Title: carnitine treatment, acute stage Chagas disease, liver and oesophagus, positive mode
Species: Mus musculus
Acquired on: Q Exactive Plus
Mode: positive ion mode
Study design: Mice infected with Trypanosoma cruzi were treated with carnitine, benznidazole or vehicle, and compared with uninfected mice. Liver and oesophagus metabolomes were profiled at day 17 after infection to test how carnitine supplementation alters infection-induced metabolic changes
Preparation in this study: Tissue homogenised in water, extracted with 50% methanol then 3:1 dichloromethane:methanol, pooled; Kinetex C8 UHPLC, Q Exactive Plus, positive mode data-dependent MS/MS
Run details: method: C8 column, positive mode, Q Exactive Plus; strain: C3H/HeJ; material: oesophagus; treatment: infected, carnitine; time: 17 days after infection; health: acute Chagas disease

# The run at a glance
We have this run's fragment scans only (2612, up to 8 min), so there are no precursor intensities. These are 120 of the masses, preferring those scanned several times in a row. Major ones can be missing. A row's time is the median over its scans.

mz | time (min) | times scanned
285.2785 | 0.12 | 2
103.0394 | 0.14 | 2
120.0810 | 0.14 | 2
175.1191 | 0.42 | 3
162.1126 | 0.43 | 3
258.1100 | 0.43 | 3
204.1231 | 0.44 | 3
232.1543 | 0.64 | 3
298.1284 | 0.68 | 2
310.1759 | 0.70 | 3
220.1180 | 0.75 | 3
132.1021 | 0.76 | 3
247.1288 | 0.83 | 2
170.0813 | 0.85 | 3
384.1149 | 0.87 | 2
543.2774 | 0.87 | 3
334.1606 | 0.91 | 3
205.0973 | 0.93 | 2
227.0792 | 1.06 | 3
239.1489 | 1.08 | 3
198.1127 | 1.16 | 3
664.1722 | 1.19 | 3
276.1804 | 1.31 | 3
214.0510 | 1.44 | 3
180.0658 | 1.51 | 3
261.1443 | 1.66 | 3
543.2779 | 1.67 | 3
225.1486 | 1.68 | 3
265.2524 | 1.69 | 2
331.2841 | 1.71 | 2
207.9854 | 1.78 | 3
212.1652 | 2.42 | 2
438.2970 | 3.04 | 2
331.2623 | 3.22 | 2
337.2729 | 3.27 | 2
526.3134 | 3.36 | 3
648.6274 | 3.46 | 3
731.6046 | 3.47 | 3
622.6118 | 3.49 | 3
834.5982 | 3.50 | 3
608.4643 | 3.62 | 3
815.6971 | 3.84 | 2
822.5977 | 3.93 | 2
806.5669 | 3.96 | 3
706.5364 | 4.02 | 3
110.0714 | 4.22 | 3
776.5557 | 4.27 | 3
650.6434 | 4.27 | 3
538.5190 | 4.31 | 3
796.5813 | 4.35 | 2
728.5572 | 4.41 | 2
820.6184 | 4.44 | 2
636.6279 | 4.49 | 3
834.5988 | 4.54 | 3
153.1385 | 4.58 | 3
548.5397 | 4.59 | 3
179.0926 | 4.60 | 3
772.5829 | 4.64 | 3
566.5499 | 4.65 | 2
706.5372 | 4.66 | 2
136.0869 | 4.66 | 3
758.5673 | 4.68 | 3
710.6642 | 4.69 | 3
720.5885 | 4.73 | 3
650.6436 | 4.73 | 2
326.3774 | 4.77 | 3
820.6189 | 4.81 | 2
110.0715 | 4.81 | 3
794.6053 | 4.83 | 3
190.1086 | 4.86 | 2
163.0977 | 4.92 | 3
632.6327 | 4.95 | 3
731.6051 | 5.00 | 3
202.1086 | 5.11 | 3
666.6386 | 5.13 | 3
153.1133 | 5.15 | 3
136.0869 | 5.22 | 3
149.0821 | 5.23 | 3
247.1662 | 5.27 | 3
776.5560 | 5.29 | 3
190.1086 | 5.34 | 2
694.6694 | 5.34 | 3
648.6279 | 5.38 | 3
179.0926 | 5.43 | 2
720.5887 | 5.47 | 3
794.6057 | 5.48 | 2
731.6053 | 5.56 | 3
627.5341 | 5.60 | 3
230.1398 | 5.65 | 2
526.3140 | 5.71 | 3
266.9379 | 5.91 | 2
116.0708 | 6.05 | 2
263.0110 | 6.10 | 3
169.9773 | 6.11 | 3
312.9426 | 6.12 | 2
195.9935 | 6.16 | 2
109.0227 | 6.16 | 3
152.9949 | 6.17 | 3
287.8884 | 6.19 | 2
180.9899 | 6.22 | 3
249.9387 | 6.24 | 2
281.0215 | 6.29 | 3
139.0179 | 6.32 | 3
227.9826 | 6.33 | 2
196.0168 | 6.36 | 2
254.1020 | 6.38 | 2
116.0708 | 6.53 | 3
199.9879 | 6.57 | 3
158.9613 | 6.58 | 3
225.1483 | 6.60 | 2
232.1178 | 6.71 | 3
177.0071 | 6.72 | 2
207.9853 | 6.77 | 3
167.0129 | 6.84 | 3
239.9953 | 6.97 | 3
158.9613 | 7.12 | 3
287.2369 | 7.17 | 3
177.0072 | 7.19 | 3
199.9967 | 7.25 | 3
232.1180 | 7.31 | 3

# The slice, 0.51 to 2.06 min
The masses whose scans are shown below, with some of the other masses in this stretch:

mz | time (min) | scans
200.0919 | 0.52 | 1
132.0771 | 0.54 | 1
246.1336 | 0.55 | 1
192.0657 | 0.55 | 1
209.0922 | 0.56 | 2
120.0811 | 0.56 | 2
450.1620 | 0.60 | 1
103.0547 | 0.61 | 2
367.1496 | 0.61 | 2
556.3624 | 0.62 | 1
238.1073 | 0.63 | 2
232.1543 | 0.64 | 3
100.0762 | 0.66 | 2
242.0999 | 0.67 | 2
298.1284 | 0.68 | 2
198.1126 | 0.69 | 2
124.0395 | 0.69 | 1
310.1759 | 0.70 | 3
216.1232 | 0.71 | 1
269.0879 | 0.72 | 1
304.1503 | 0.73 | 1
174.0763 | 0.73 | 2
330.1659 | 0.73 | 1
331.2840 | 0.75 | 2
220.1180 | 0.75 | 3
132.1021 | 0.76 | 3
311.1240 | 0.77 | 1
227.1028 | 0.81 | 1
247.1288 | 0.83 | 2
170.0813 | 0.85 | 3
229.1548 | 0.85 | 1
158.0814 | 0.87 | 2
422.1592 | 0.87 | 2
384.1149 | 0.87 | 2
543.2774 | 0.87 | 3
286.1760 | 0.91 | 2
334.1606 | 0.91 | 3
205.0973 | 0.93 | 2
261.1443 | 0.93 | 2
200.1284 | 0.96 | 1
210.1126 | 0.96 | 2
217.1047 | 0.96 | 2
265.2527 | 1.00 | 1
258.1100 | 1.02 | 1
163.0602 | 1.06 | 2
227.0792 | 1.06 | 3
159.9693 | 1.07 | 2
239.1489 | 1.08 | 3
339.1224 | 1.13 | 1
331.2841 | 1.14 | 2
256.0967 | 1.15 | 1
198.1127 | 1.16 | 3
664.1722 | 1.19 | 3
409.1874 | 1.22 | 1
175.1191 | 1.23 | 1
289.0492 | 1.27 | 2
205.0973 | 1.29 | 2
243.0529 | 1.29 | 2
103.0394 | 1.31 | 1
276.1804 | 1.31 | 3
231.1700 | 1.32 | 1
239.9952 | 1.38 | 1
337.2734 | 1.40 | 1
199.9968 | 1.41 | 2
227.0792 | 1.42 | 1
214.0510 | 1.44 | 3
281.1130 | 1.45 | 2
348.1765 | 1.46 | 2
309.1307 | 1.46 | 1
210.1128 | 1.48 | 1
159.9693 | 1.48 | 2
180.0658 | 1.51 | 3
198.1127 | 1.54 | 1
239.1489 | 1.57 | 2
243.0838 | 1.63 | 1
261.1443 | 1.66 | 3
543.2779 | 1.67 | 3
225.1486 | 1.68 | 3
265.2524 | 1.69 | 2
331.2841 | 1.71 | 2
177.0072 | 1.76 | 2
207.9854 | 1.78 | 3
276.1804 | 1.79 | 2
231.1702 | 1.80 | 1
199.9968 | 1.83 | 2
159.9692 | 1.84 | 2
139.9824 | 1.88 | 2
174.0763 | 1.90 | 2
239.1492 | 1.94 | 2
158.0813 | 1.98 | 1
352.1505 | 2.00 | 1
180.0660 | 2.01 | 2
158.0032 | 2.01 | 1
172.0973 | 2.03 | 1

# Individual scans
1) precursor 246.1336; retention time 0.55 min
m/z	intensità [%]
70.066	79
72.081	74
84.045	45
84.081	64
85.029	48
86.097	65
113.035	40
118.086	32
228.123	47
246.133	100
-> Level 3: CAR 4:1;O | C11H19NO5 | [M+H]+. Only the carbons, unsaturation and extra oxygens of the chain are known.
Peak formulas, by exact mass:
  70.066 C4H8N+ (loss of C7H12O5)
  72.081 C4H10N+ (loss of C7H10O5)
  84.045 C4H6NO+ (loss of C7H14O4)
  84.081 C5H10N+ (loss of C6H10O5)
  85.029 C4H5O2+ (loss of C7H15NO3)
  86.097 C5H12N+ (loss of C6H8O5)
  118.086 C5H12NO2+ (loss of C6H8O3)
  228.123 C11H18NO4+ (loss of H2O)
  246.133 C11H20NO5+ precursor

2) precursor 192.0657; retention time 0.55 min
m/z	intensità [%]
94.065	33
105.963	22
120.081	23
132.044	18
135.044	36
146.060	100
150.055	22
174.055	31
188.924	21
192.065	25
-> Composition C10H10NO3+; not identified further. Confidence 1.00.
Peak formulas, by exact mass:
  94.065 C6H8N+ (loss of C4H2O3)
  120.081 C8H10N+ (loss of C2O3)
  132.044 C8H6NO+ (loss of C2H4O2)
  135.044 C8H7O2+ (loss of C2H3NO)
  146.060 C9H8NO+ (loss of CH2O2)
  150.055 C8H8NO2+ (loss of C2H2O)
  174.055 C10H8NO2+ (loss of H2O)
  192.065 C10H10NO3+ precursor

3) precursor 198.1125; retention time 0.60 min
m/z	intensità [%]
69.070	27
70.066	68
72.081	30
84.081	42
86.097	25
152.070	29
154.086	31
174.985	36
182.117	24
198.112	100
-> Composition C10H16NO3+; not identified further. Confidence 0.96.
Peak formulas, by exact mass:
  69.070 C5H9+ (loss of C5H7NO3)
  70.066 C4H8N+ (loss of C6H8O3)
  72.081 C4H10N+ (loss of C6H6O3)
  84.081 C5H10N+ (loss of C5H6O3)
  86.097 C5H12N+ (loss of C5H4O3)
  152.070 C8H10NO2+ (loss of C2H6O)
  154.086 C8H12NO2+ (loss of C2H4O)
  198.112 C10H16NO3+ precursor

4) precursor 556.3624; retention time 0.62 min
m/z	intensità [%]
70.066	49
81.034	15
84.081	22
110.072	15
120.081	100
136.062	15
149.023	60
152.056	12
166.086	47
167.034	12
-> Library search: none. No confident formula. Low-mass fragments fit 120.081 C8H10N+, 84.081 C5H10N+, 81.034 C5H5O+, 70.066 C4H8N+. Often a marker: 120.081 (phenylalanine immonium), 84.081 (lysine or pipecolate immonium), 70.066 (proline immonium); isomers are possible.

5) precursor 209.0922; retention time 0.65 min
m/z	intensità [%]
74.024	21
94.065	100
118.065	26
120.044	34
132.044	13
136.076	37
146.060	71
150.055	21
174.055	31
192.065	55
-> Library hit: Kynurenine; C10H12N2O3; [M+H]+; Nc1ccccc1C(=O)CC(N)C(=O)O. Belongs to Organic oxygen compounds / Organooxygen compounds.
Peak formulas, by exact mass:
  74.024 C2H4NO2+ (loss of C8H9NO)
  94.065 C6H8N+ (*c1ccccc1N)
  118.065 C8H8N+ (loss of C2H5NO3)
  120.044 C7H6NO+ (*C(=O)c1ccccc1N)
  132.044 C8H6NO+ (loss of C2H7NO2)
  136.076 C8H10NO+ (*CC(=O)c1ccccc1N)
  146.060 C9H8NO+ (loss of CH5NO2)
  150.055 C8H8NO2+ (loss of C2H5NO)
  174.055 C10H8NO2+ (loss of H2O + NH3)
  192.065 C10H10NO3+ (loss of NH3)

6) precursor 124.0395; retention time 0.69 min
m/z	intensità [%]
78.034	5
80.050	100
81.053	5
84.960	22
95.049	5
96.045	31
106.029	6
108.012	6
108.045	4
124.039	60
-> Composition C6H6NO2+; not identified further. Confidence 1.00. Class: Pyridines and derivatives.
Peak formulas, by exact mass:
  78.034 C5H4N+ (loss of CH2O2)
  80.050 C5H6N+ (loss of CO2)
  96.045 C5H6NO+ (loss of CO)
  106.029 C6H4NO+ (loss of H2O)
  124.039 C6H6NO2+ precursor

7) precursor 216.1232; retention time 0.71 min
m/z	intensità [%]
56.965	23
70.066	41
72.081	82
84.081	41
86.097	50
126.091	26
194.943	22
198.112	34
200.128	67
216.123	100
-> Ion C10H18NO4+, likely [M+H]+ of C10H17NO4; structure open. Confidence 0.81.
Peak formulas, by exact mass:
  70.066 C4H8N+ (loss of C6H10O4)
  72.081 C4H10N+ (loss of C6H8O4)
  84.081 C5H10N+ (loss of C5H8O4)
  86.097 C5H12N+ (loss of C5H6O4)
  126.091 C7H12NO+ (loss of C3H6O3)
  198.112 C10H16NO3+ (loss of H2O)
  216.123 C10H18NO4+ precursor

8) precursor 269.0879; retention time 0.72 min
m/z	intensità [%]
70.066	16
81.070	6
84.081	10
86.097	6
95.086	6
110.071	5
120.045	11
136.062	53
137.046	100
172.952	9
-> Ion C10H13N4O5+, likely [M+H]+ of C10H12N4O5; structure open. Confidence 0.95.
Peak formulas, by exact mass:
  70.066 C4H8N+ (loss of C6H5N3O5)
  81.070 C6H9+ (loss of C4H4N4O5)
  84.081 C5H10N+ (loss of C5H3N3O5)
  95.086 C7H11+ (loss of C3H2N4O5)
  110.071 C5H8N3+ (loss of C5H5NO5)
  120.045 C7H6NO+ (loss of C3H7N3O4)
  137.046 C5H5N4O+ (loss of C5H8O4)
Ranked candidates for C10H12N4O5 [M+H]+:
  Inosine, O=c1nc[nH]c2c1ncn2C1OC(CO)C(O)C1O, p=39%
  Allopurinol riboside, OCC1OC(n2ncc3c(O)ncnc32)C(O)C1O, p=14%
  other, p=47%

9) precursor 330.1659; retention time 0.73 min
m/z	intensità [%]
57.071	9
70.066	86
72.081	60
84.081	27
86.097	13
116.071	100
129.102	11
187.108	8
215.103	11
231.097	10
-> Tentatively Val-Asp-Pro, CC(C)C(N)C(=O)NC(CC(=O)O)C(=O)N1CCCC1C(=O)O or a related isomer (C14H23N3O6, [M+H]+). Confidence 0.57. Class: Carboxylic acids and derivatives.
Peak formulas, by exact mass:
  57.071 C4H9+
  70.066 C4H8N+
  72.081 C4H10N+
  84.081 C5H10N+
  86.097 C5H12N+
  116.071 C5H10NO2+
  129.102 C6H13N2O+
  187.108 C8H15N2O3+ (loss of C6H9NO3)
  215.103 C9H15N2O4+ (loss of C5H9NO2)
  231.097 C9H15N2O5+ (loss of C5H9NO)

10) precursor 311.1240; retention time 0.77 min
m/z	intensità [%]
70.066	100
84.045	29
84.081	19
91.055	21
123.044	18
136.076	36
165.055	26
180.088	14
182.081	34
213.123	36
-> Tentative composition C14H19N2O6+. Confidence 0.72.
Peak formulas, by exact mass:
  70.066 C4H8N+
  84.045 C4H6NO+
  84.081 C5H10N+
  91.055 C7H7+
  123.044 C7H7O2+ (loss of C7H12N2O4)
  136.076 C8H10NO+ (loss of C6H9NO5)
  165.055 C9H9O3+ (loss of C5H10N2O3)
  180.088 C6H14NO5+ (loss of C8H5NO)
  182.081 C9H12NO3+ (loss of C5H7NO3)
  213.123 C10H17N2O3+ (loss of C4H2O3)
Ranked candidates for C14H18N2O6 [M+H]+:
  Glutamyltyrosine, NC(CCC(=O)NC(Cc1ccc(O)cc1)C(=O)O)C(=O)O, p=25%
  alpha-Glutamyl-Tyrosine, NC(CCC(=O)O)C(=O)NC(Cc1ccc(O)cc1)C(=O)O, p=6%
  other, p=69%

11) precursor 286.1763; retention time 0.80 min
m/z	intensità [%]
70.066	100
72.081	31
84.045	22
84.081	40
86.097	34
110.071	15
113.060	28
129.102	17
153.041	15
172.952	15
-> Ion C13H24N3O4+, likely [M+H]+ of C13H23N3O4; structure open. Confidence 0.96.
Peak formulas, by exact mass:
  70.066 C4H8N+
  72.081 C4H10N+
  84.045 C4H6NO+
  84.081 C5H10N+
  86.097 C5H12N+
  110.071 C5H8N3+ (loss of C8H16O4)
  113.060 C6H9O2+ (loss of C7H15N3O2)
  129.102 C6H13N2O+ (loss of C7H11NO3)

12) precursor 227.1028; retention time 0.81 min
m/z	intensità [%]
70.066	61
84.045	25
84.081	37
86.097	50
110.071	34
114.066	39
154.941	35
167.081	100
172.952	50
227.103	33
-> Tentative composition C10H15N2O4+. Confidence 0.53.
Peak formulas, by exact mass:
  70.066 C4H8N+ (loss of C6H7NO4)
  84.045 C4H6NO+ (loss of C6H9NO3)
  84.081 C5H10N+ (loss of C5H5NO4)
  86.097 C5H12N+ (loss of C5H3NO4)
  167.081 C8H11N2O2+ (loss of C2H4O2)
  227.103 C10H15N2O4+ precursor

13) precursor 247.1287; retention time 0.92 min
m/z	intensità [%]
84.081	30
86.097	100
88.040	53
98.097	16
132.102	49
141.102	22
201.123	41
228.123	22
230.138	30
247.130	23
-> Composition C10H19N2O5+; not identified further. Confidence 1.00.
Peak formulas, by exact mass:
  84.081 C5H10N+ (loss of C5H9NO5)
  86.097 C5H12N+ (loss of C5H7NO5)
  88.040 C3H6NO2+ (loss of C7H13NO3)
  98.097 C6H12N+ (loss of C4H7NO5)
  132.102 C6H14NO2+ (loss of C4H5NO3)
  141.102 C7H13N2O+ (loss of C3H6O4)
  201.123 C9H17N2O3+ (loss of CH2O2)
  247.130 C10H19N2O5+ precursor

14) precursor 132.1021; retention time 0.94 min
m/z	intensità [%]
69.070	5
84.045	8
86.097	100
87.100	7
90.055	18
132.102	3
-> Composition C6H14NO2+; not identified further. Confidence 1.00. Class: Carboxylic acids and derivatives. May be an in-source fragment.
Peak formulas, by exact mass:
  69.070 C5H9+ (loss of CH5NO2)
  84.045 C4H6NO+
  86.097 C5H12N+ (loss of CH2O2)
  90.055 C3H8NO2+ (loss of C3H6)
  132.102 C6H14NO2+ precursor

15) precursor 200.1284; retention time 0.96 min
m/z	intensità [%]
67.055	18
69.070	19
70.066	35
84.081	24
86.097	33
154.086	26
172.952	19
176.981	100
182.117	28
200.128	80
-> Tentative composition C10H18NO3+. Confidence 0.78.
Peak formulas, by exact mass:
  67.055 C5H7+ (loss of C5H11NO3)
  69.070 C5H9+ (loss of C5H9NO3)
  70.066 C4H8N+ (loss of C6H10O3)
  84.081 C5H10N+ (loss of C5H8O3)
  86.097 C5H12N+ (loss of C5H6O3)
  154.086 C8H12NO2+ (loss of C2H6O)
  182.117 C10H16NO2+ (loss of H2O)
  200.128 C10H18NO3+ precursor

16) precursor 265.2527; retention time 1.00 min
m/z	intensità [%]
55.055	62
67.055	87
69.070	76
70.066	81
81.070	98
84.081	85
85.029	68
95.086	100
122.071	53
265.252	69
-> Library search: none. No confident formula. Low-mass fragments fit 95.086 C7H11+, 81.070 C6H9+, 69.070 C5H9+, 67.055 C5H7+, 55.055 C4H7+.

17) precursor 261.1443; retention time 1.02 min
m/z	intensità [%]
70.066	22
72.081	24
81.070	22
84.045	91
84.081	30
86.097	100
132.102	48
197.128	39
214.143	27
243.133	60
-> Ion C11H21N2O5+, likely [M+H]+ of C11H20N2O5; structure open. Confidence 0.97. Class: Carboxylic acids and derivatives.
Peak formulas, by exact mass:
  70.066 C4H8N+ (loss of C7H13NO5)
  72.081 C4H10N+ (loss of C7H11NO5)
  81.070 C6H9+ (loss of C5H12N2O5)
  84.045 C4H6NO+ (loss of C7H15NO4)
  84.081 C5H10N+ (loss of C6H11NO5)
  86.097 C5H12N+ (loss of C6H9NO5)
  132.102 C6H14NO2+ (loss of C5H7NO3)
  197.128 C10H17N2O2+ (loss of CH2O2 + H2O)
  243.133 C11H19N2O4+ (loss of H2O)
Ranked candidates for C11H20N2O5 [M+H]+:
  glutamylisoleucine, CCC(C)C(NC(=O)C(N)CCC(=O)O)C(=O)O, p=9%
  Glu-Leu, CC(C)CC(NC(=O)C(N)CCC(=O)O)C(=O)O, p=7%
  other, p=84%

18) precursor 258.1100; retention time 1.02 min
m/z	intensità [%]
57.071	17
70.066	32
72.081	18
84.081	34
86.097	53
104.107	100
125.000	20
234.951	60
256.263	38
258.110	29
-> Composition C8H21NO6P+; not identified further. Confidence 0.94.
Peak formulas, by exact mass:
  57.071 C4H9+
  70.066 C4H8N+
  72.081 C4H10N+ (loss of C4H11O6P)
  84.081 C5H10N+
  86.097 C5H12N+ (loss of C3H9O6P)
  104.107 C5H14NO+ (loss of C3H7O5P)
  125.000 C2H6O4P+ (loss of C6H15NO2)
  258.110 C8H21NO6P+ precursor

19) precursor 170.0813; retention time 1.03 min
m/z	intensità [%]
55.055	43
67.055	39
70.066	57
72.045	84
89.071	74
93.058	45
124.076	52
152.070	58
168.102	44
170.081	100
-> Composition C8H12NO3+; not identified further. Confidence 0.96.
Peak formulas, by exact mass:
  55.055 C4H7+ (loss of C4H5NO3)
  67.055 C5H7+ (loss of C3H5NO3)
  70.066 C4H8N+ (loss of C4H4O3)
  72.045 C3H6NO+ (loss of C5H6O2)
  93.058 C6H7N+•
  124.076 C7H10NO+ (loss of CH2O2)
  152.070 C8H10NO2+ (loss of H2O)
  170.081 C8H12NO3+ precursor

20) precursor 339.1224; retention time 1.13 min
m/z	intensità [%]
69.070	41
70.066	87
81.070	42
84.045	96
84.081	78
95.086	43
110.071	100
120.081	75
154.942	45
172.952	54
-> Tentative composition C13H19N6O3S+. Another ion of the same compound would help confirm this. Confidence 0.75.
Peak formulas, by exact mass:
  69.070 C5H9+
  70.066 C4H8N+
  81.070 C6H9+
  84.045 C4H6NO+
  84.081 C5H10N+
  95.086 C7H11+
  110.071 C5H8N3+
  120.081 C8H10N+

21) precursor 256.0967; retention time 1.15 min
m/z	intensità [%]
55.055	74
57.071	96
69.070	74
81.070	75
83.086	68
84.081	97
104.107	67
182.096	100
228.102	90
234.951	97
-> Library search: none. No confident formula. Losses from the precursor: CO to 228.102, C2H2O3 to 182.096. Low-mass fragments fit 104.107 C5H14NO+, 84.081 C5H10N+, 83.086 C6H11+, 81.070 C6H9+, 69.070 C5H9+, 57.071 C4H9+, 55.055 C4H7+. Often a marker: 104.107 (choline), 84.081 (lysine or pipecolate immonium); isomers are possible.

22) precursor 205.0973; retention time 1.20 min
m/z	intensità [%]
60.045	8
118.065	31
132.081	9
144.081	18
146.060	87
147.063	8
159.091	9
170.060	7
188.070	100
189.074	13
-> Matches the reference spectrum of Tryptophan. Formula C11H12N2O2, ion [M+H]+, structure c1cccc2[nH]cc(CC(N)C(=O)O)c12. Alternative with the same formula: O=C(O)CNCc1c[nH]c2ccccc12.
Peak formulas, by exact mass:
  118.065 C8H8N+ (loss of C3H5NO2)
  132.081 C9H10N+ (loss of C2H3NO2)
  144.081 C10H10N+ (loss of CH3NO2)
  146.060 C9H8NO+ (loss of C2H5NO)
  159.091 C10H11N2+ (loss of CH2O2)
  170.060 C11H8NO+ (loss of H2O + NH3)
  188.070 C11H10NO2+ (loss of NH3)

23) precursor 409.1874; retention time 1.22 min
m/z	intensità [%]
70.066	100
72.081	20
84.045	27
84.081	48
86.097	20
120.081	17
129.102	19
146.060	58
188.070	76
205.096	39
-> Comes out with scan 22, and the two masses fit one molecule, C11H12N2O2, as [M+H]+ there and [2M+H]+ here. So this ion is probably C22H25N4O4+.
Peak formulas, by exact mass:
  70.066 C4H8N+
  72.081 C4H10N+
  84.045 C4H6NO+
  84.081 C5H10N+
  86.097 C5H12N+
  120.081 C8H10N+
  129.102 C6H13N2O+
  146.060 C9H8NO+
  188.070 C11H10NO2+

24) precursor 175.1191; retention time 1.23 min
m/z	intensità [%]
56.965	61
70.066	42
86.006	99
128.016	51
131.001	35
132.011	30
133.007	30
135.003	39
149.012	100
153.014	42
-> Tentative composition C6H15N4O2+. May be an in-source fragment. Some main peaks are unassigned, so the spectrum may be mixed.

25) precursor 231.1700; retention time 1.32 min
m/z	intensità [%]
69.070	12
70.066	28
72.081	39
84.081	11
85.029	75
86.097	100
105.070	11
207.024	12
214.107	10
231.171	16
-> Ion C11H23N2O3+, likely [M+H]+ of C11H22N2O3; structure open. Confidence 0.93. Class: Carboxylic acids and derivatives.
Peak formulas, by exact mass:
  69.070 C5H9+ (loss of C6H14N2O3)
  70.066 C4H8N+ (loss of C7H15NO3)
  72.081 C4H10N+ (loss of C7H13NO3)
  84.081 C5H10N+ (loss of C6H13NO3)
  85.029 C4H5O2+ (loss of C7H18N2O)
  86.097 C5H12N+ (loss of C6H11NO3)
  105.070 C8H9+
  231.171 C11H23N2O3+ precursor

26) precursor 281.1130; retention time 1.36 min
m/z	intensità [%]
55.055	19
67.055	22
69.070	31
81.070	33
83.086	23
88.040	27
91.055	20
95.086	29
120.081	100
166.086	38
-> Asp-Phe, NC(CC(=O)O)C(=O)NC(Cc1ccccc1)C(=O)O or a close isomer (C13H16N2O5, [M+H]+). Confidence 1.00. Class: Carboxylic acids and derivatives.
Peak formulas, by exact mass:
  55.055 C4H7+
  67.055 C5H7+
  69.070 C5H9+
  81.070 C6H9+
  83.086 C6H11+ (loss of C7H6N2O5)
  88.040 C3H6NO2+ (loss of C10H11NO3)
  91.055 C7H7+ (loss of C6H10N2O5)
  95.086 C7H11+ (loss of C6H6N2O5)
  120.081 C8H10N+ (loss of C5H7NO5)
  166.086 C9H12NO2+ (loss of C4H5NO3)

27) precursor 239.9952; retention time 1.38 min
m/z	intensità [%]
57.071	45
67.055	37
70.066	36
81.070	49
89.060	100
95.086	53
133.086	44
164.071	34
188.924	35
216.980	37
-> Likely inorganic or metal-containing ion. Confidence 0.80.

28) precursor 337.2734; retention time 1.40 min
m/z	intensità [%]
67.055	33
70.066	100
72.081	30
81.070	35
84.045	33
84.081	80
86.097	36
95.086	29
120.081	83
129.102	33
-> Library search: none. No confident formula. Low-mass fragments fit 120.081 C8H10N+, 95.086 C7H11+, 86.097 C5H12N+, 84.081 C5H10N+, 84.045 C4H6NO+, 81.070 C6H9+, 72.081 C4H10N+, 70.066 C4H8N+, 67.055 C5H7+. Often a marker: 120.081 (phenylalanine immonium), 86.097 (leucine or isoleucine immonium), 84.081 (lysine or pipecolate immonium); isomers are possible.

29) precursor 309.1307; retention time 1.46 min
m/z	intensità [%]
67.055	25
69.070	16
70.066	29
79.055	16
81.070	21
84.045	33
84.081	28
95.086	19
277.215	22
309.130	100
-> Composition C12H17N6O4+; not identified further. Another ion of the same compound would help confirm this. Confidence 0.93.
Peak formulas, by exact mass:
  67.055 C5H7+
  69.070 C5H9+
  70.066 C4H8N+
  79.055 C6H7+
  81.070 C6H9+
  84.045 C4H6NO+
  84.081 C5H10N+
  95.086 C7H11+
  309.130 C12H17N6O4+ precursor

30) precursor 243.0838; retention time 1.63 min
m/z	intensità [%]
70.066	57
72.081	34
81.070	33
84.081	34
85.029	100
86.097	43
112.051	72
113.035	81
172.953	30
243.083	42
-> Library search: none. No confident formula. Low-mass fragments fit 113.035 C4H5N2O2+, 112.051 C4H6N3O+, 85.029 C4H5O2+, 84.081 C5H10N+, 81.070 C6H9+. Often a marker: 84.081 (lysine or pipecolate immonium); isomers are possible.

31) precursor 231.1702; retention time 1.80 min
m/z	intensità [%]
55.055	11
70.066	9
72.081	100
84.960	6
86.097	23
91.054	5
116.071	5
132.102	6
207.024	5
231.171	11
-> Ion C11H23N2O3+, likely [M+H]+ of C11H22N2O3; structure open. Confidence 0.90. Class: Carboxylic acids and derivatives.
Peak formulas, by exact mass:
  55.055 C4H7+ (loss of C7H16N2O3)
  70.066 C4H8N+ (loss of C7H15NO3)
  72.081 C4H10N+ (loss of C7H13NO3)
  86.097 C5H12N+ (loss of C6H11NO3)
  91.054 C7H7+
  116.071 C5H10NO2+ (loss of C6H13NO)
  132.102 C6H14NO2+ (loss of C5H9NO)
  231.171 C11H23N2O3+ precursor

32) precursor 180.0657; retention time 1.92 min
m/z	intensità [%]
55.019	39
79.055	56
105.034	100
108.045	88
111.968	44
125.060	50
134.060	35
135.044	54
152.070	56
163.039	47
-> Tentative composition C9H10NO3+. Confidence 0.71.
Peak formulas, by exact mass:
  55.019 C3H3O+ (loss of C6H7NO2)
  79.055 C6H7+ (loss of C3H3NO3)
  105.034 C7H5O+ (loss of C2H5NO2)
  108.045 C6H6NO+ (loss of C3H4O2)
  125.060 C7H9O2+ (loss of C2HNO)
  134.060 C8H8NO+ (loss of CH2O2)
  135.044 C8H7O2+ (loss of CH3NO)
  152.070 C8H10NO2+ (loss of CO)
  163.039 C9H7O3+ (loss of NH3)

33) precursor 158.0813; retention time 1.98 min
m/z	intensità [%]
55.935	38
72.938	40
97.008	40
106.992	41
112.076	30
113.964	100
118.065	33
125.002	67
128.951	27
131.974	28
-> Tentative composition C7H12NO3+. This scan alone may not settle the call. Some main peaks are unassigned, so the spectrum may be mixed.

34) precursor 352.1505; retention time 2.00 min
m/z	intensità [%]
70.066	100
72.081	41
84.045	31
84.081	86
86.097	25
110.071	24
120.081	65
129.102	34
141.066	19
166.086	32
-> Ion C16H22N3O6+, likely [M+H]+ of C16H21N3O6; structure open. Confidence 0.94.
Peak formulas, by exact mass:
  70.066 C4H8N+
  72.081 C4H10N+
  84.045 C4H6NO+
  84.081 C5H10N+
  86.097 C5H12N+
  110.071 C5H8N3+
  120.081 C8H10N+
  129.102 C6H13N2O+
  141.066 C6H9N2O2+
  166.086 C9H12NO2+ (loss of C7H10N2O4)

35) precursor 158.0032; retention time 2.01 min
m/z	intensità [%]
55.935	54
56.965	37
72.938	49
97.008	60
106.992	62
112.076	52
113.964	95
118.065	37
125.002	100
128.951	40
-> Likely inorganic or metal-containing ion. This scan alone may not settle the call. Confidence 0.76.

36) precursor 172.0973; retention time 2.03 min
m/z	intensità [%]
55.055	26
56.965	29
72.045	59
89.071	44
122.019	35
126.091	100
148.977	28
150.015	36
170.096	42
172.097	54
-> Ion C8H14NO3+, likely [M+H]+ of C8H13NO3; structure open. Confidence 0.83.
Peak formulas, by exact mass:
  55.055 C4H7+ (loss of C4H7NO3)
  72.045 C3H6NO+ (loss of C5H8O2)
  126.091 C7H12NO+ (loss of CH2O2)
  172.097 C8H14NO3+ precursor

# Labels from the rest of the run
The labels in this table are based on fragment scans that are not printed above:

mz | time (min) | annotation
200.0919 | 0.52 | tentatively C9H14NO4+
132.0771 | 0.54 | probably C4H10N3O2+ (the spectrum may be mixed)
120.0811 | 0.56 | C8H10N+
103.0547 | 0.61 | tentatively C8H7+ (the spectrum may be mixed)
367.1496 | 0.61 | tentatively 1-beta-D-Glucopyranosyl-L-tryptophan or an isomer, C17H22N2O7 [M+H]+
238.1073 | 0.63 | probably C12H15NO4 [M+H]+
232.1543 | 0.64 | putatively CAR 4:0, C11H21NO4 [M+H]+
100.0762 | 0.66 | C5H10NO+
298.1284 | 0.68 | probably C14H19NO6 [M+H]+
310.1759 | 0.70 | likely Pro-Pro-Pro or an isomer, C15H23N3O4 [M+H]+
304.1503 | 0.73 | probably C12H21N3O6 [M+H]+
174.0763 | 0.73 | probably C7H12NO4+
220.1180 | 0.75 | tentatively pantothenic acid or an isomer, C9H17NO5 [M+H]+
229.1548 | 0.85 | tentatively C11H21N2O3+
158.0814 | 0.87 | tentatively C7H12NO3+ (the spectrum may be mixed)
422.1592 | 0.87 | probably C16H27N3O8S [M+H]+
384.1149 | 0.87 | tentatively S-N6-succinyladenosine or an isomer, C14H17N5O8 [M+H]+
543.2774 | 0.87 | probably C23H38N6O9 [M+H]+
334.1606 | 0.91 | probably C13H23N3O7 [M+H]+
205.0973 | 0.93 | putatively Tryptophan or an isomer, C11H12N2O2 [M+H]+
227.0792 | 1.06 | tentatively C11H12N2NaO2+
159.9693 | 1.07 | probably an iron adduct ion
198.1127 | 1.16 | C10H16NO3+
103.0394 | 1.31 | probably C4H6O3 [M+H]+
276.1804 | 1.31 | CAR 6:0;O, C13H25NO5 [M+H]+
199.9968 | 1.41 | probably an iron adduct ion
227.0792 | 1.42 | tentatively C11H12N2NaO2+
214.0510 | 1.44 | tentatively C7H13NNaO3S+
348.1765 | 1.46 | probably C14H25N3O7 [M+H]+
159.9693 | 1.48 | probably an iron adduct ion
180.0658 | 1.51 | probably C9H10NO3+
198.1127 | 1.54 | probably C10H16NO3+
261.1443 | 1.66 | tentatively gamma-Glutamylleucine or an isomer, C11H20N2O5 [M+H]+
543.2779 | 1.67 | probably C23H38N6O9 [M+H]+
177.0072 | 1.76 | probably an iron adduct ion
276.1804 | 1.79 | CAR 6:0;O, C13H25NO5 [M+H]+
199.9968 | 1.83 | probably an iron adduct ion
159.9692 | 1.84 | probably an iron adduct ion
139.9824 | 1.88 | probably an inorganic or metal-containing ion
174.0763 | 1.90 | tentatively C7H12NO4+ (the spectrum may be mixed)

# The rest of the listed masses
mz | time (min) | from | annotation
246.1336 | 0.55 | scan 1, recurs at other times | CAR 4:1;O, C11H19NO5 [M+H]+ (perhaps background, or a peak's tail)
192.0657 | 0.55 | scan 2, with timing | probably [M+H-NH3]+ of the molecule that gives 209.0922 (putatively Kynurenine)
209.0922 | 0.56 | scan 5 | putatively Kynurenine, C10H12N2O3 [M+H]+
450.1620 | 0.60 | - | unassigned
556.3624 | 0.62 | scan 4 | unassigned
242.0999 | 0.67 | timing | probably [M+Na]+ of the molecule that gives 220.1180 (tentatively pantothenic acid or an isomer)
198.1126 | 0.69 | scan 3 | C10H16NO3+
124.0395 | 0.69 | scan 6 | C6H6NO2+
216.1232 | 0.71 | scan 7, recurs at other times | probably C10H17NO4 [M+H]+ (perhaps background, or a peak's tail)
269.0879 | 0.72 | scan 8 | probably C10H12N4O5 [M+H]+
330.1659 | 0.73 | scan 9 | tentatively Val-Asp-Pro or an isomer, C14H23N3O6 [M+H]+
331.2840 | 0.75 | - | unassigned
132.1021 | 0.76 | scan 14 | C6H14NO2+
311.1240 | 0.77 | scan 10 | tentatively C14H19N2O6+
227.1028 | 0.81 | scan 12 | tentatively C10H15N2O4+
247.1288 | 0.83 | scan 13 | C10H19N2O5+
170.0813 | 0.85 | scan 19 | C8H12NO3+
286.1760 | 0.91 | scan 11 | probably C13H23N3O4 [M+H]+
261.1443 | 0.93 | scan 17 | probably C11H20N2O5 [M+H]+
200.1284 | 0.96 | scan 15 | tentatively C10H18NO3+
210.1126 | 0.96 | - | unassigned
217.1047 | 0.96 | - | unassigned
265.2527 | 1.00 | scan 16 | unassigned
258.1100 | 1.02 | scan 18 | C8H21NO6P+
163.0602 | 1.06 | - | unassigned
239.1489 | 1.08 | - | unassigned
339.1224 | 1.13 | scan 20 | tentatively C13H19N6O3S+
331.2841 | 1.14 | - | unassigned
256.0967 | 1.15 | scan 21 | unassigned
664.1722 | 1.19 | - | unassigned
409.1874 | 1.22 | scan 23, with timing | probably [2M+H]+ of the molecule that gives 205.0973 (putatively Tryptophan or an isomer)
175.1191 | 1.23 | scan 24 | tentatively C6H15N4O2+ (the spectrum may be mixed)
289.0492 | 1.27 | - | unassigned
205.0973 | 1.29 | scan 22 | putatively Tryptophan or an isomer, C11H12N2O2 [M+H]+
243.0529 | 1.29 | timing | probably [M+K]+ of the molecule that gives 205.0973 (putatively Tryptophan or an isomer)
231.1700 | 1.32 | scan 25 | probably C11H22N2O3 [M+H]+
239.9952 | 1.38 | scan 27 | probably an inorganic or metal-containing ion
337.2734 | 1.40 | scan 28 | unassigned
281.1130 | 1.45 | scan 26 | Asp-Phe or an isomer, C13H16N2O5 [M+H]+
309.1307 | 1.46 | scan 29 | probably C12H17N6O4+
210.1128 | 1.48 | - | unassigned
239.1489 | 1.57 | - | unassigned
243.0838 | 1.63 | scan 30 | unassigned
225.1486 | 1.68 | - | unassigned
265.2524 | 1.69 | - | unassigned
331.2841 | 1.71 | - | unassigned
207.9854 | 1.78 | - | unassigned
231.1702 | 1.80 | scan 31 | probably C11H22N2O3 [M+H]+
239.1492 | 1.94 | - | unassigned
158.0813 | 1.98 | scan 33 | tentatively C7H12NO3+ (the spectrum may be mixed)
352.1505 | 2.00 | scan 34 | probably C16H21N3O6 [M+H]+
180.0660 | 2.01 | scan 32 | tentatively C9H10NO3+
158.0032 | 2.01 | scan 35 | probably an inorganic or metal-containing ion
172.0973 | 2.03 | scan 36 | probably C8H13NO3 [M+H]+

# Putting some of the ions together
- At 0.56 min, 2 masses probably come from one molecule, putatively Kynurenine (C10H12N2O3): 209.0922 [M+H]+ and 192.0657 [M+H-NH3]+.
- At 0.75 min, 2 masses probably come from one molecule, tentatively pantothenic acid or an isomer (C9H17NO5): 220.1180 [M+H]+ and 242.0999 [M+Na]+.
- At 1.29 min, 3 masses probably come from one molecule, putatively Tryptophan or an isomer (C11H12N2O2): 205.0973 [M+H]+, 243.0529 [M+K]+ and 409.1874 [2M+H]+.